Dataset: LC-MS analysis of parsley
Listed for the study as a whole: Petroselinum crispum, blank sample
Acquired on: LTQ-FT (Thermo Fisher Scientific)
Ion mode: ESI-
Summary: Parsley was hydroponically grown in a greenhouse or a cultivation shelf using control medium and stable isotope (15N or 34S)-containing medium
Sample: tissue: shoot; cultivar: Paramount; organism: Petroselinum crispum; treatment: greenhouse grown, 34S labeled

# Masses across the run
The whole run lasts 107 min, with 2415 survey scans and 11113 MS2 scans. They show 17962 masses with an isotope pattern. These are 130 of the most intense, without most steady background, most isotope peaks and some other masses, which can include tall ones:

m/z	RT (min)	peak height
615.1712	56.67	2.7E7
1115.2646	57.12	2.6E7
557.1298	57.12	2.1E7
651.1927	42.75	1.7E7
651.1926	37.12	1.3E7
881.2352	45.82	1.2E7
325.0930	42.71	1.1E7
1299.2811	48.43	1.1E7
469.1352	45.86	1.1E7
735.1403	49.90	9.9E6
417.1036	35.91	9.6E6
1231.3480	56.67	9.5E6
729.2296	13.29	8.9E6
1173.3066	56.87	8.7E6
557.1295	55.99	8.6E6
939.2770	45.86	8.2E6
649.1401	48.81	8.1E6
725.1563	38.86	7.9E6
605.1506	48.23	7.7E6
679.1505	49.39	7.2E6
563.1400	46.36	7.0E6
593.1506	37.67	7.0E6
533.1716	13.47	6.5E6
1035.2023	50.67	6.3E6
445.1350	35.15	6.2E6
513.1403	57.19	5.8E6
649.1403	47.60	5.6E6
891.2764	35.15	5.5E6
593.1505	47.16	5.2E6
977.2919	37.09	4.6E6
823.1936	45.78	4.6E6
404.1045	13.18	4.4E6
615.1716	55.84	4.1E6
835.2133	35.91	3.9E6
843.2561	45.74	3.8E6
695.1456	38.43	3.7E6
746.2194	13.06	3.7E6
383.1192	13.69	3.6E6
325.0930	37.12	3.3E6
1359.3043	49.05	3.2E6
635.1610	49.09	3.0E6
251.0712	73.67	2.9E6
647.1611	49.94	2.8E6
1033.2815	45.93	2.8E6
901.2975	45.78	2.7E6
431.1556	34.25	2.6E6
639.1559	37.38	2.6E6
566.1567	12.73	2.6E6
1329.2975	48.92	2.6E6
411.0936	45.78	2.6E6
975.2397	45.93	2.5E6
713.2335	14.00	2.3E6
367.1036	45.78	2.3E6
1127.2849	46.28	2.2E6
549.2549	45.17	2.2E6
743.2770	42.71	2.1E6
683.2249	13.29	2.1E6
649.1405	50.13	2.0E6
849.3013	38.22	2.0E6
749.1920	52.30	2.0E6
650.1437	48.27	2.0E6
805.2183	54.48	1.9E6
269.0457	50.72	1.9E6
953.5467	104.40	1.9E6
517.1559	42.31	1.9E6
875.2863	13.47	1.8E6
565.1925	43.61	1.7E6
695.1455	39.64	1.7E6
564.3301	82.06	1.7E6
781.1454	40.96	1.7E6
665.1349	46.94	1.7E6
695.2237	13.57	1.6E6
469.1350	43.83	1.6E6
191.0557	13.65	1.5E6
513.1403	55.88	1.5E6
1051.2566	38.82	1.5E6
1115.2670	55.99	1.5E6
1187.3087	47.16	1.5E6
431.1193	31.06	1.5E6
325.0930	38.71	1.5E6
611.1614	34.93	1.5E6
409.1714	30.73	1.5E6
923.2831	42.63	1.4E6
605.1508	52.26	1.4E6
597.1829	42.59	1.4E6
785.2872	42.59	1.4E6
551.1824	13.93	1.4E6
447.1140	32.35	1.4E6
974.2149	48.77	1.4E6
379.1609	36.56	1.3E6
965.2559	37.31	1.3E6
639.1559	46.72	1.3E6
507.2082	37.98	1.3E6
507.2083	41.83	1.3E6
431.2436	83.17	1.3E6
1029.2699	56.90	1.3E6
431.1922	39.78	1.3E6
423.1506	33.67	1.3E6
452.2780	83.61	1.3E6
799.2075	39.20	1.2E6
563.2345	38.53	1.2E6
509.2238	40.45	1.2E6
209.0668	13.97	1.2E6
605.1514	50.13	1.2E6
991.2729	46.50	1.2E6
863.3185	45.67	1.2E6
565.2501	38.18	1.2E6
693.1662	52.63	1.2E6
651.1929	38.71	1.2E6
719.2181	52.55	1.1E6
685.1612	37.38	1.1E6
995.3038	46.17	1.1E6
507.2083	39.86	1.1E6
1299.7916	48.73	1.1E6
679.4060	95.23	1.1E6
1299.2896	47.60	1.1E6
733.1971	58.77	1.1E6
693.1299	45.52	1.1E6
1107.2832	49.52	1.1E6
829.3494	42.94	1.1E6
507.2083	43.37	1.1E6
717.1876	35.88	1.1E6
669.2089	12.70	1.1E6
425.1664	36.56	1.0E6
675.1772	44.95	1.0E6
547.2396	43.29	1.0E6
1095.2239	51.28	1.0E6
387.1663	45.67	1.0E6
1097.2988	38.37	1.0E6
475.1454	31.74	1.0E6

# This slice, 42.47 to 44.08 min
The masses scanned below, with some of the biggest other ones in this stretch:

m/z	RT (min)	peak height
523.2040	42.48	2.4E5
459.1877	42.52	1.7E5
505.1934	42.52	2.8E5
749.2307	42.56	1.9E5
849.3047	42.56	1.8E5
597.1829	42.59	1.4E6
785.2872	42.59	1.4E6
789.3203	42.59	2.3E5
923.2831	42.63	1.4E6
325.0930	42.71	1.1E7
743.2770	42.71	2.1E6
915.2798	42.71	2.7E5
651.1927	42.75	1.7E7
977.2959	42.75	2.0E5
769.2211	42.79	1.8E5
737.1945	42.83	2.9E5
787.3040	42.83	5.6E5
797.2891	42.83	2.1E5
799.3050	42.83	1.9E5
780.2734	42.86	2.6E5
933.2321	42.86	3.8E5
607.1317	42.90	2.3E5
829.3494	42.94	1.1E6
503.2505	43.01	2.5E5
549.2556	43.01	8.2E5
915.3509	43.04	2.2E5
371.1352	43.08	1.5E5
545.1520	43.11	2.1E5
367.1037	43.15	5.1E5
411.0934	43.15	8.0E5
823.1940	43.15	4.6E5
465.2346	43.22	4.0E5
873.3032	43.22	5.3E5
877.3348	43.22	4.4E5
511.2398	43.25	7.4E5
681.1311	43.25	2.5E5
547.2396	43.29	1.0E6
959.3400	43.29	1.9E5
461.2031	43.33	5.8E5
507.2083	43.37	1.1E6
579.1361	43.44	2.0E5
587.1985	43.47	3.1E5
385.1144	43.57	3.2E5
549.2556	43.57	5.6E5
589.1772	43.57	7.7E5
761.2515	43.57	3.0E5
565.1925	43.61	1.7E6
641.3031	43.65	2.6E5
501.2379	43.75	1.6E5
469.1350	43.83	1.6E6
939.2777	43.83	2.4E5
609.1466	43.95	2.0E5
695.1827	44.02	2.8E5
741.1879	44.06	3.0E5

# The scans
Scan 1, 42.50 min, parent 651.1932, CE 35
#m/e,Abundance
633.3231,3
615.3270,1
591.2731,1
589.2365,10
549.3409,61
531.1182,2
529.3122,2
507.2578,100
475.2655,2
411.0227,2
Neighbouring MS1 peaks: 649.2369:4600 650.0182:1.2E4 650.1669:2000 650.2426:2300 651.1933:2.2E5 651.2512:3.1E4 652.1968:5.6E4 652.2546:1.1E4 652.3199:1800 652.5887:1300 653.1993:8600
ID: Best ion formula, uncertain: C30H35O16-. This scan alone may not settle the call. Some main peaks are unassigned, so the spectrum may be mixed.

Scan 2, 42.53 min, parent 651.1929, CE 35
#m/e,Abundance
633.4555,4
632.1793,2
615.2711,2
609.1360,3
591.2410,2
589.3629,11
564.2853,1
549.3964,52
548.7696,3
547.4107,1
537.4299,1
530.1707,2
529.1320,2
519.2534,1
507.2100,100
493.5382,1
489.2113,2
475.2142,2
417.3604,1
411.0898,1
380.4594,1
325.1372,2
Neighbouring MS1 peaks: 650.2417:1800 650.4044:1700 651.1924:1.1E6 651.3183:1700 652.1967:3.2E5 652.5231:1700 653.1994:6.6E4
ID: Best ion formula, uncertain: C30H35O16-. This scan alone may not settle the call. Some main peaks are unassigned, so the spectrum may be mixed.

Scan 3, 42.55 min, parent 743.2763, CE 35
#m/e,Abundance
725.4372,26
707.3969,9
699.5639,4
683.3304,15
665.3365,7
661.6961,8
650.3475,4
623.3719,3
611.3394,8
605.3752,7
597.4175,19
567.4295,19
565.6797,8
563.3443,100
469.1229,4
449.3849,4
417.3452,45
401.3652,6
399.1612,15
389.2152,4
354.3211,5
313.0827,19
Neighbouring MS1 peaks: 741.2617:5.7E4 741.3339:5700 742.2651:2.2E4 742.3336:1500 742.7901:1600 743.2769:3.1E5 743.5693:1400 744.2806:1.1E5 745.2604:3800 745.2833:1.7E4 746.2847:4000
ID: Best ion formula, uncertain: C34H47O18-. This scan alone may not settle the call. Some main peaks are unassigned, so the spectrum may be mixed.

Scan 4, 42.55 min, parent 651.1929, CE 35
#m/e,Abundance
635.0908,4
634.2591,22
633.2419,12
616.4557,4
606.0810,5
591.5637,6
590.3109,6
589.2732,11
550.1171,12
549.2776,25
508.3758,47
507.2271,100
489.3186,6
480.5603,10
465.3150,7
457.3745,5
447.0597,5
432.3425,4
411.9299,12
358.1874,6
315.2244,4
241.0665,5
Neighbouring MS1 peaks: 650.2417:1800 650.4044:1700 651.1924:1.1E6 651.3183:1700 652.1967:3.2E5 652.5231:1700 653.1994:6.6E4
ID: Best ion formula, uncertain: C30H35O16-. This scan alone may not settle the call. Some main peaks are unassigned, so the spectrum may be mixed.

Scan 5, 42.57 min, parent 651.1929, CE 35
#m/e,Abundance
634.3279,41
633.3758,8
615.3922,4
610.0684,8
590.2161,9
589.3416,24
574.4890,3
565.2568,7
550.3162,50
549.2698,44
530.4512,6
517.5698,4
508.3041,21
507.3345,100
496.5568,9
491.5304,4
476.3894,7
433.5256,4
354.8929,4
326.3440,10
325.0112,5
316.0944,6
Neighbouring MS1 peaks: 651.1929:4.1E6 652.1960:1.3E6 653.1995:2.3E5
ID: Best ion formula, uncertain: C30H35O16-. Some main peaks are unassigned, so the spectrum may be mixed.

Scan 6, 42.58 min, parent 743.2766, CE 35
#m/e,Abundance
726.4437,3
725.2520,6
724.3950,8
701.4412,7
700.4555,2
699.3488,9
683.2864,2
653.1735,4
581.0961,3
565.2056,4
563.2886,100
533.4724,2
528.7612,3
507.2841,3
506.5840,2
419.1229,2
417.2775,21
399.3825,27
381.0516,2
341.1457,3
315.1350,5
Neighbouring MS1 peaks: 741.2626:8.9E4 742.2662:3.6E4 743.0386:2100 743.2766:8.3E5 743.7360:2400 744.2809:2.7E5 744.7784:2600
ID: Best ion formula, uncertain: C34H47O18-. This scan alone may not settle the call.
Assigned peaks:
563.2886 = C30H43O10-

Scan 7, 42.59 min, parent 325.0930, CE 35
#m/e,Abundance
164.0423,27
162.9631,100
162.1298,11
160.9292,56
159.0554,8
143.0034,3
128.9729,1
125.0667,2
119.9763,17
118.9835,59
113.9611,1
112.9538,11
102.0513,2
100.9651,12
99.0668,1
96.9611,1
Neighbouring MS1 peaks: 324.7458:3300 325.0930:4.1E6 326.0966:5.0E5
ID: Best ion formula, uncertain: C15H17O8-. This ion alone may not settle the call. Some main peaks are unassigned, so the spectrum may be mixed.

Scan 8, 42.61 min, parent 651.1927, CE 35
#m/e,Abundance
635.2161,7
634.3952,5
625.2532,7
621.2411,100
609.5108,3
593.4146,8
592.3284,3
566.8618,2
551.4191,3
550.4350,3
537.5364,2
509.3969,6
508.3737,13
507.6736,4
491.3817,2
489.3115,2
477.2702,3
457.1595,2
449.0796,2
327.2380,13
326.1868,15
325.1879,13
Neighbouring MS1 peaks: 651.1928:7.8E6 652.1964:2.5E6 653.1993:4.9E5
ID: Best ion formula, uncertain: C30H35O16-. This scan alone may not settle the call. Some main peaks are unassigned, so the spectrum may be mixed.

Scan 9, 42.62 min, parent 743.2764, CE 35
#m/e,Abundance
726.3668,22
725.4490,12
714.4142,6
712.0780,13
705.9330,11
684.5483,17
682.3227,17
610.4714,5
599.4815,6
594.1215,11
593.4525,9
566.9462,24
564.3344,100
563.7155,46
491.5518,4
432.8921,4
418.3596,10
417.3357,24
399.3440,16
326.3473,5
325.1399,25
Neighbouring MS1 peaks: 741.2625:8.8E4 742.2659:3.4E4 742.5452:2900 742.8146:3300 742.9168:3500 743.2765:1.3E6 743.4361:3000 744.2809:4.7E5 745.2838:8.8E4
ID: Best ion formula, uncertain: C34H47O18-. Some main peaks are unassigned, so the spectrum may be mixed.

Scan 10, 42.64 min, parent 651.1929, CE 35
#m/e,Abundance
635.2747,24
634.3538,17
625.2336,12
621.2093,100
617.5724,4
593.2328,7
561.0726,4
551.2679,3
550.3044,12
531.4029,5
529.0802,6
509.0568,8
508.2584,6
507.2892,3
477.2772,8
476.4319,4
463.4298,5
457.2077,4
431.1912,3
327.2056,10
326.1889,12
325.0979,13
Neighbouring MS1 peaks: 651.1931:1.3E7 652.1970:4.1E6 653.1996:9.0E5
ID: Best ion formula, uncertain: C30H35O16-. Some main peaks are unassigned, so the spectrum may be mixed.

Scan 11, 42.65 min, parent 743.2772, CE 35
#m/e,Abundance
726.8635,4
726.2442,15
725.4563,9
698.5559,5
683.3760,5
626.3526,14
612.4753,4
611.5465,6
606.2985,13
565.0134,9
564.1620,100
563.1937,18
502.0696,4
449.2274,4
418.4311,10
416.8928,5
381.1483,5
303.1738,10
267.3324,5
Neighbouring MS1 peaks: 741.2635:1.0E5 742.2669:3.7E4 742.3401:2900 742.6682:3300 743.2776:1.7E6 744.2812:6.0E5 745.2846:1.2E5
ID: Best ion formula, uncertain: C34H47O18-. This scan alone may not settle the call. Some main peaks are unassigned, so the spectrum may be mixed.

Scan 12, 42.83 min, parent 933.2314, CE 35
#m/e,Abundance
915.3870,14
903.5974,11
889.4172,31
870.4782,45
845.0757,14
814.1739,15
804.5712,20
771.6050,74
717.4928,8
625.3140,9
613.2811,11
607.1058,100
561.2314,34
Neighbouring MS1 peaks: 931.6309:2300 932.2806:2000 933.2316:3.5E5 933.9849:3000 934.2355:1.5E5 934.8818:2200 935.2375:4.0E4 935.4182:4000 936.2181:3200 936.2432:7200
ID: Best ion formula, uncertain: C42H45O24-. Some main peaks are unassigned, so the spectrum may be mixed.

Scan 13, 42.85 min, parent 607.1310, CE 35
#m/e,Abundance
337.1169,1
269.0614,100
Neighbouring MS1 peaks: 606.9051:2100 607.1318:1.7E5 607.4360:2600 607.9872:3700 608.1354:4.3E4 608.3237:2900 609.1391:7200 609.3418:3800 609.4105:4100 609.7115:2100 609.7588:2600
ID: Best ion formula, uncertain: C27H27O16-.

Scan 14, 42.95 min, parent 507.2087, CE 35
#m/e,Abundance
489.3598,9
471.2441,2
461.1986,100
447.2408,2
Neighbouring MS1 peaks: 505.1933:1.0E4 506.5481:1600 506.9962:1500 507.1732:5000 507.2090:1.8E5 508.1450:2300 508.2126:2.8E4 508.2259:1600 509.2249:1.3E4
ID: The ion is C22H35O13-. This scan alone may not settle the call.

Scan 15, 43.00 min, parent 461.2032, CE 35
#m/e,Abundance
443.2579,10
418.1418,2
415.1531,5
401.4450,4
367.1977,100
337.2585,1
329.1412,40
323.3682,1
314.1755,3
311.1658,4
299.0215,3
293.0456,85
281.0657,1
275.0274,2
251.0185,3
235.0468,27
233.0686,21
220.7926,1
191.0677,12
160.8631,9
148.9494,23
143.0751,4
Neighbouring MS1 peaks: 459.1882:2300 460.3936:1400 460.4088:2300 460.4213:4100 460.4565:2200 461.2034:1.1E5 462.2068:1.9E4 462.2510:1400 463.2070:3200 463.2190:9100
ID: Best ion formula, uncertain: C21H33O11-. This ion alone may not settle the call.

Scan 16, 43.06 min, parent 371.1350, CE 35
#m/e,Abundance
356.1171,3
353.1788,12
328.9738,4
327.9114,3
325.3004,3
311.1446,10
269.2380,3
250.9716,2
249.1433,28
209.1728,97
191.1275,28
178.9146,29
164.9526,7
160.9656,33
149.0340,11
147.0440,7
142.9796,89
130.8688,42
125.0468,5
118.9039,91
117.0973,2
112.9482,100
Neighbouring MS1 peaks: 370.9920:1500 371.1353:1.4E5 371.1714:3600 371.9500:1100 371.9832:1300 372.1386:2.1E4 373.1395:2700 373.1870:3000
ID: Best ion formula, uncertain: C17H23O9-. This scan alone may not settle the call. Some main peaks are unassigned, so the spectrum may be mixed.

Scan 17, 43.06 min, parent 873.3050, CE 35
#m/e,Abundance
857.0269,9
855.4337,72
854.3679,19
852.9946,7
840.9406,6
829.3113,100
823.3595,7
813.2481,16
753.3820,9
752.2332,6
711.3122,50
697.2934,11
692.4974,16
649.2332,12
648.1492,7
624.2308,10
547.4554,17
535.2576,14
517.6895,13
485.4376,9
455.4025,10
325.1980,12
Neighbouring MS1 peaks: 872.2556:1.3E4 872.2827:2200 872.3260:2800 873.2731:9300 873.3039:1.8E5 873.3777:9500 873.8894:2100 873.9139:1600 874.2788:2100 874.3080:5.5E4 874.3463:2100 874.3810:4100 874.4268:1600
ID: Best ion formula, uncertain: C39H53O22-. This scan alone may not settle the call.

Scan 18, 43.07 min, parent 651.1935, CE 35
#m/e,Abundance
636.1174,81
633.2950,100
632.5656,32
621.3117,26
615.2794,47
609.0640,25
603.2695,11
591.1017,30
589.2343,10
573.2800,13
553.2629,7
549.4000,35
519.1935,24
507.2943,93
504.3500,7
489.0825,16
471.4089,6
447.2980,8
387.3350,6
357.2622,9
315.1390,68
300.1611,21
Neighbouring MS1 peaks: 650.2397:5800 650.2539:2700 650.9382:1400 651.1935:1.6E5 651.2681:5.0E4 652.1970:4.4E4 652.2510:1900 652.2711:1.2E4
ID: Best ion formula, uncertain: C30H35O16-. Some main peaks are unassigned, so the spectrum may be mixed.

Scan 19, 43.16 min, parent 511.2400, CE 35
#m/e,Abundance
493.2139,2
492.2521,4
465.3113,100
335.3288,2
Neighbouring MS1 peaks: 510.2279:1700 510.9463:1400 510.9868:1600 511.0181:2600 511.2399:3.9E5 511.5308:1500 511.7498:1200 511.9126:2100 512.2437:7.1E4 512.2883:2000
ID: Best ion formula, uncertain: C22H39O13-. This ion alone may not settle the call. Some main peaks are unassigned, so the spectrum may be mixed.

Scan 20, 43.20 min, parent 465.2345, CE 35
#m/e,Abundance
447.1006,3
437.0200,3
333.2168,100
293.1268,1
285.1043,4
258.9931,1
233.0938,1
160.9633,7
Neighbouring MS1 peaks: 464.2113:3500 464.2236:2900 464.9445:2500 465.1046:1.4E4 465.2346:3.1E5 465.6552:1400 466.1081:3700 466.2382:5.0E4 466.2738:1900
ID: Elutes with scan 19, and the two masses fit one molecule, C21H38O11, as [M+HCOO]- there and [M-H]- here. That would make the ion C21H37O11-.

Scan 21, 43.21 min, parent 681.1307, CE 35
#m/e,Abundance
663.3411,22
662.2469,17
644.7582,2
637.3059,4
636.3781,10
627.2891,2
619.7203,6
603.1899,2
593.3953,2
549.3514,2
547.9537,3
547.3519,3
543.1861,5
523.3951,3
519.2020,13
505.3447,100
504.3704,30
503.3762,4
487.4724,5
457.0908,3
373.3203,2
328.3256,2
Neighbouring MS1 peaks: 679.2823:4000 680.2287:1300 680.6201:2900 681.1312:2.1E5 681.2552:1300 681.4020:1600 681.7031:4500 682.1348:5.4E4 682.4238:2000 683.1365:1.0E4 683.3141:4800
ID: Best ion formula, uncertain: C29H29O19-. Some main peaks are unassigned, so the spectrum may be mixed.

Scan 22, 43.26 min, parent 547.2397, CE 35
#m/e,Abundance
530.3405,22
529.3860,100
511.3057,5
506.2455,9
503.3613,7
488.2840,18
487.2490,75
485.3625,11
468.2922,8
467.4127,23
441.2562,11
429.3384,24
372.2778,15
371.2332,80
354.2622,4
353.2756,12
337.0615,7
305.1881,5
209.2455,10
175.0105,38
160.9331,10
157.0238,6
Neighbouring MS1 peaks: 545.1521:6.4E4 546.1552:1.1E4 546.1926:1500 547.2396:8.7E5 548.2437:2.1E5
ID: Appears at about the same time as scan 19, and together they fit one molecule, C21H38O11, as [M+HCOO]- there and [M-H+CH3COONa]- here. Going by this scan only: Best ion formula, uncertain: C25H39O13-. This scan alone may not settle the call. Some main peaks are unassigned, so the spectrum may be mixed.

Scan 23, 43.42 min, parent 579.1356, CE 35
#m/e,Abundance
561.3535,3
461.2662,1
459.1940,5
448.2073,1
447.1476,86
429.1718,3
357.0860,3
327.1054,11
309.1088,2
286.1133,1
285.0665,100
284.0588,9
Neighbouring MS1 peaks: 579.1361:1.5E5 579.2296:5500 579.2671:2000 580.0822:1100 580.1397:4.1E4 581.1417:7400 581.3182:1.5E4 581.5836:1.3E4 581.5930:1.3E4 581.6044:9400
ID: Formula candidates: C18H33N2O15P2-, score 0.10.

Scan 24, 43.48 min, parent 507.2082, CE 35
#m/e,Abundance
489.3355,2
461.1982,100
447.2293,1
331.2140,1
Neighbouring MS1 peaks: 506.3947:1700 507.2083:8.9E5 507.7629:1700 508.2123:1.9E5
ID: Best ion formula, uncertain: C22H35O13-. This scan alone may not settle the call.

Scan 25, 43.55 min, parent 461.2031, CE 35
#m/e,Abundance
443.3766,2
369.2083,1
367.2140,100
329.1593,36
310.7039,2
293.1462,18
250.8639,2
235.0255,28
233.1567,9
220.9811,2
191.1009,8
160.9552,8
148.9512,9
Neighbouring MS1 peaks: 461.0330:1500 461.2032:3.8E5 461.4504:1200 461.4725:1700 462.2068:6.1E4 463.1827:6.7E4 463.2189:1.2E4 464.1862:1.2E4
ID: Best ion formula, uncertain: C21H33O11-. This ion alone may not settle the call.
Assigned peaks:
235.0255 = C11H7O6-
329.1593 = C16H25O7-

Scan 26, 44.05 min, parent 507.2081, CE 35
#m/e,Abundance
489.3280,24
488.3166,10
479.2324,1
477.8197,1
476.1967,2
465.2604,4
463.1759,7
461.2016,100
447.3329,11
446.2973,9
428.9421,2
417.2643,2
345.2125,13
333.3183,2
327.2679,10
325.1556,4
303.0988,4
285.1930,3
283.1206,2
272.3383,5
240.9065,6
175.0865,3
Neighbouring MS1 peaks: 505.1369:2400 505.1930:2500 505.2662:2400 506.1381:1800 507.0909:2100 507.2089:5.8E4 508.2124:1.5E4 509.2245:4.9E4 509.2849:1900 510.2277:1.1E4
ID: Best ion formula, uncertain: C22H35O13-.
Assigned peaks:
461.2016 = C21H33O11-

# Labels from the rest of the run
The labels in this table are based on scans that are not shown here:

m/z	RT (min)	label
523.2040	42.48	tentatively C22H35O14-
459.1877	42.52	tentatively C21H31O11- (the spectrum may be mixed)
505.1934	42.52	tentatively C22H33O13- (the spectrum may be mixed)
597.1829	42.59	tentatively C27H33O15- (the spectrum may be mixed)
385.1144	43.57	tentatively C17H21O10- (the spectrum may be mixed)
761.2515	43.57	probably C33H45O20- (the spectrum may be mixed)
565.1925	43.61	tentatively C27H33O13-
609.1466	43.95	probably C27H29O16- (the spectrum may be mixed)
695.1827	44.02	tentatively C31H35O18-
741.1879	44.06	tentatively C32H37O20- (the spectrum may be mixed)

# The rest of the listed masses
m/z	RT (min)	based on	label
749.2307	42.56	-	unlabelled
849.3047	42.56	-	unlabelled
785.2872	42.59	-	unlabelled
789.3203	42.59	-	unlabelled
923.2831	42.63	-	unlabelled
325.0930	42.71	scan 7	tentatively C15H17O8- (the spectrum may be mixed)
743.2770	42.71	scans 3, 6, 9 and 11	tentatively C34H47O18- (the spectrum may be mixed)
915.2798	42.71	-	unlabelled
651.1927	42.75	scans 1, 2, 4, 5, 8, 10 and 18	tentatively C30H35O16- (the spectrum may be mixed)
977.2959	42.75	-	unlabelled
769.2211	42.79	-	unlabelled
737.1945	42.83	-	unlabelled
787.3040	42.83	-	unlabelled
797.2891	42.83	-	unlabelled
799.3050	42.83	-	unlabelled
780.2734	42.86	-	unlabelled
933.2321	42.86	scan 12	tentatively C42H45O24- (the spectrum may be mixed)
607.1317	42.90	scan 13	tentatively C27H27O16-
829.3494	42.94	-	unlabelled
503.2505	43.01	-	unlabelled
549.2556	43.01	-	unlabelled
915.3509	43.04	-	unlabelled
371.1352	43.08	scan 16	tentatively C17H23O9- (the spectrum may be mixed)
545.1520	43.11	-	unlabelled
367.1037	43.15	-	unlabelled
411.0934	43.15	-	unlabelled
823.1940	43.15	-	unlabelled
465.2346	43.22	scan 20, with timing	probably [M-H]- of the molecule that gives 511.2398 (tentatively C21H38O11)
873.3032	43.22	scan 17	tentatively C39H53O22-
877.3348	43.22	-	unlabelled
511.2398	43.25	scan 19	tentatively C22H39O13- (the spectrum may be mixed), which with 465.2346 fits [M+HCOO]- of C21H38O11
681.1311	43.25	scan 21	tentatively C29H29O19- (the spectrum may be mixed)
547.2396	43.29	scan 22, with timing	tentatively C25H39O13- (the spectrum may be mixed), though it may just be [M-H+CH3COONa]- of the molecule that gives 511.2398 (tentatively C21H38O11)
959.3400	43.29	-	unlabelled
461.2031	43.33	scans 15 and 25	tentatively C21H33O11-
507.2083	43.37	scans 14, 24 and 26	probably C22H35O13-
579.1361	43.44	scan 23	unlabelled
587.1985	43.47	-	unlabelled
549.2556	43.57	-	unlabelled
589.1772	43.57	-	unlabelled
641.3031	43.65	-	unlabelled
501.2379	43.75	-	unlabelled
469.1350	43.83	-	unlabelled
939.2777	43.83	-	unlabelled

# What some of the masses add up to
- At 43.25 min, 2 masses probably come from one molecule, C21H38O11: 511.2398 [M+HCOO]- and 465.2346 [M-H]-.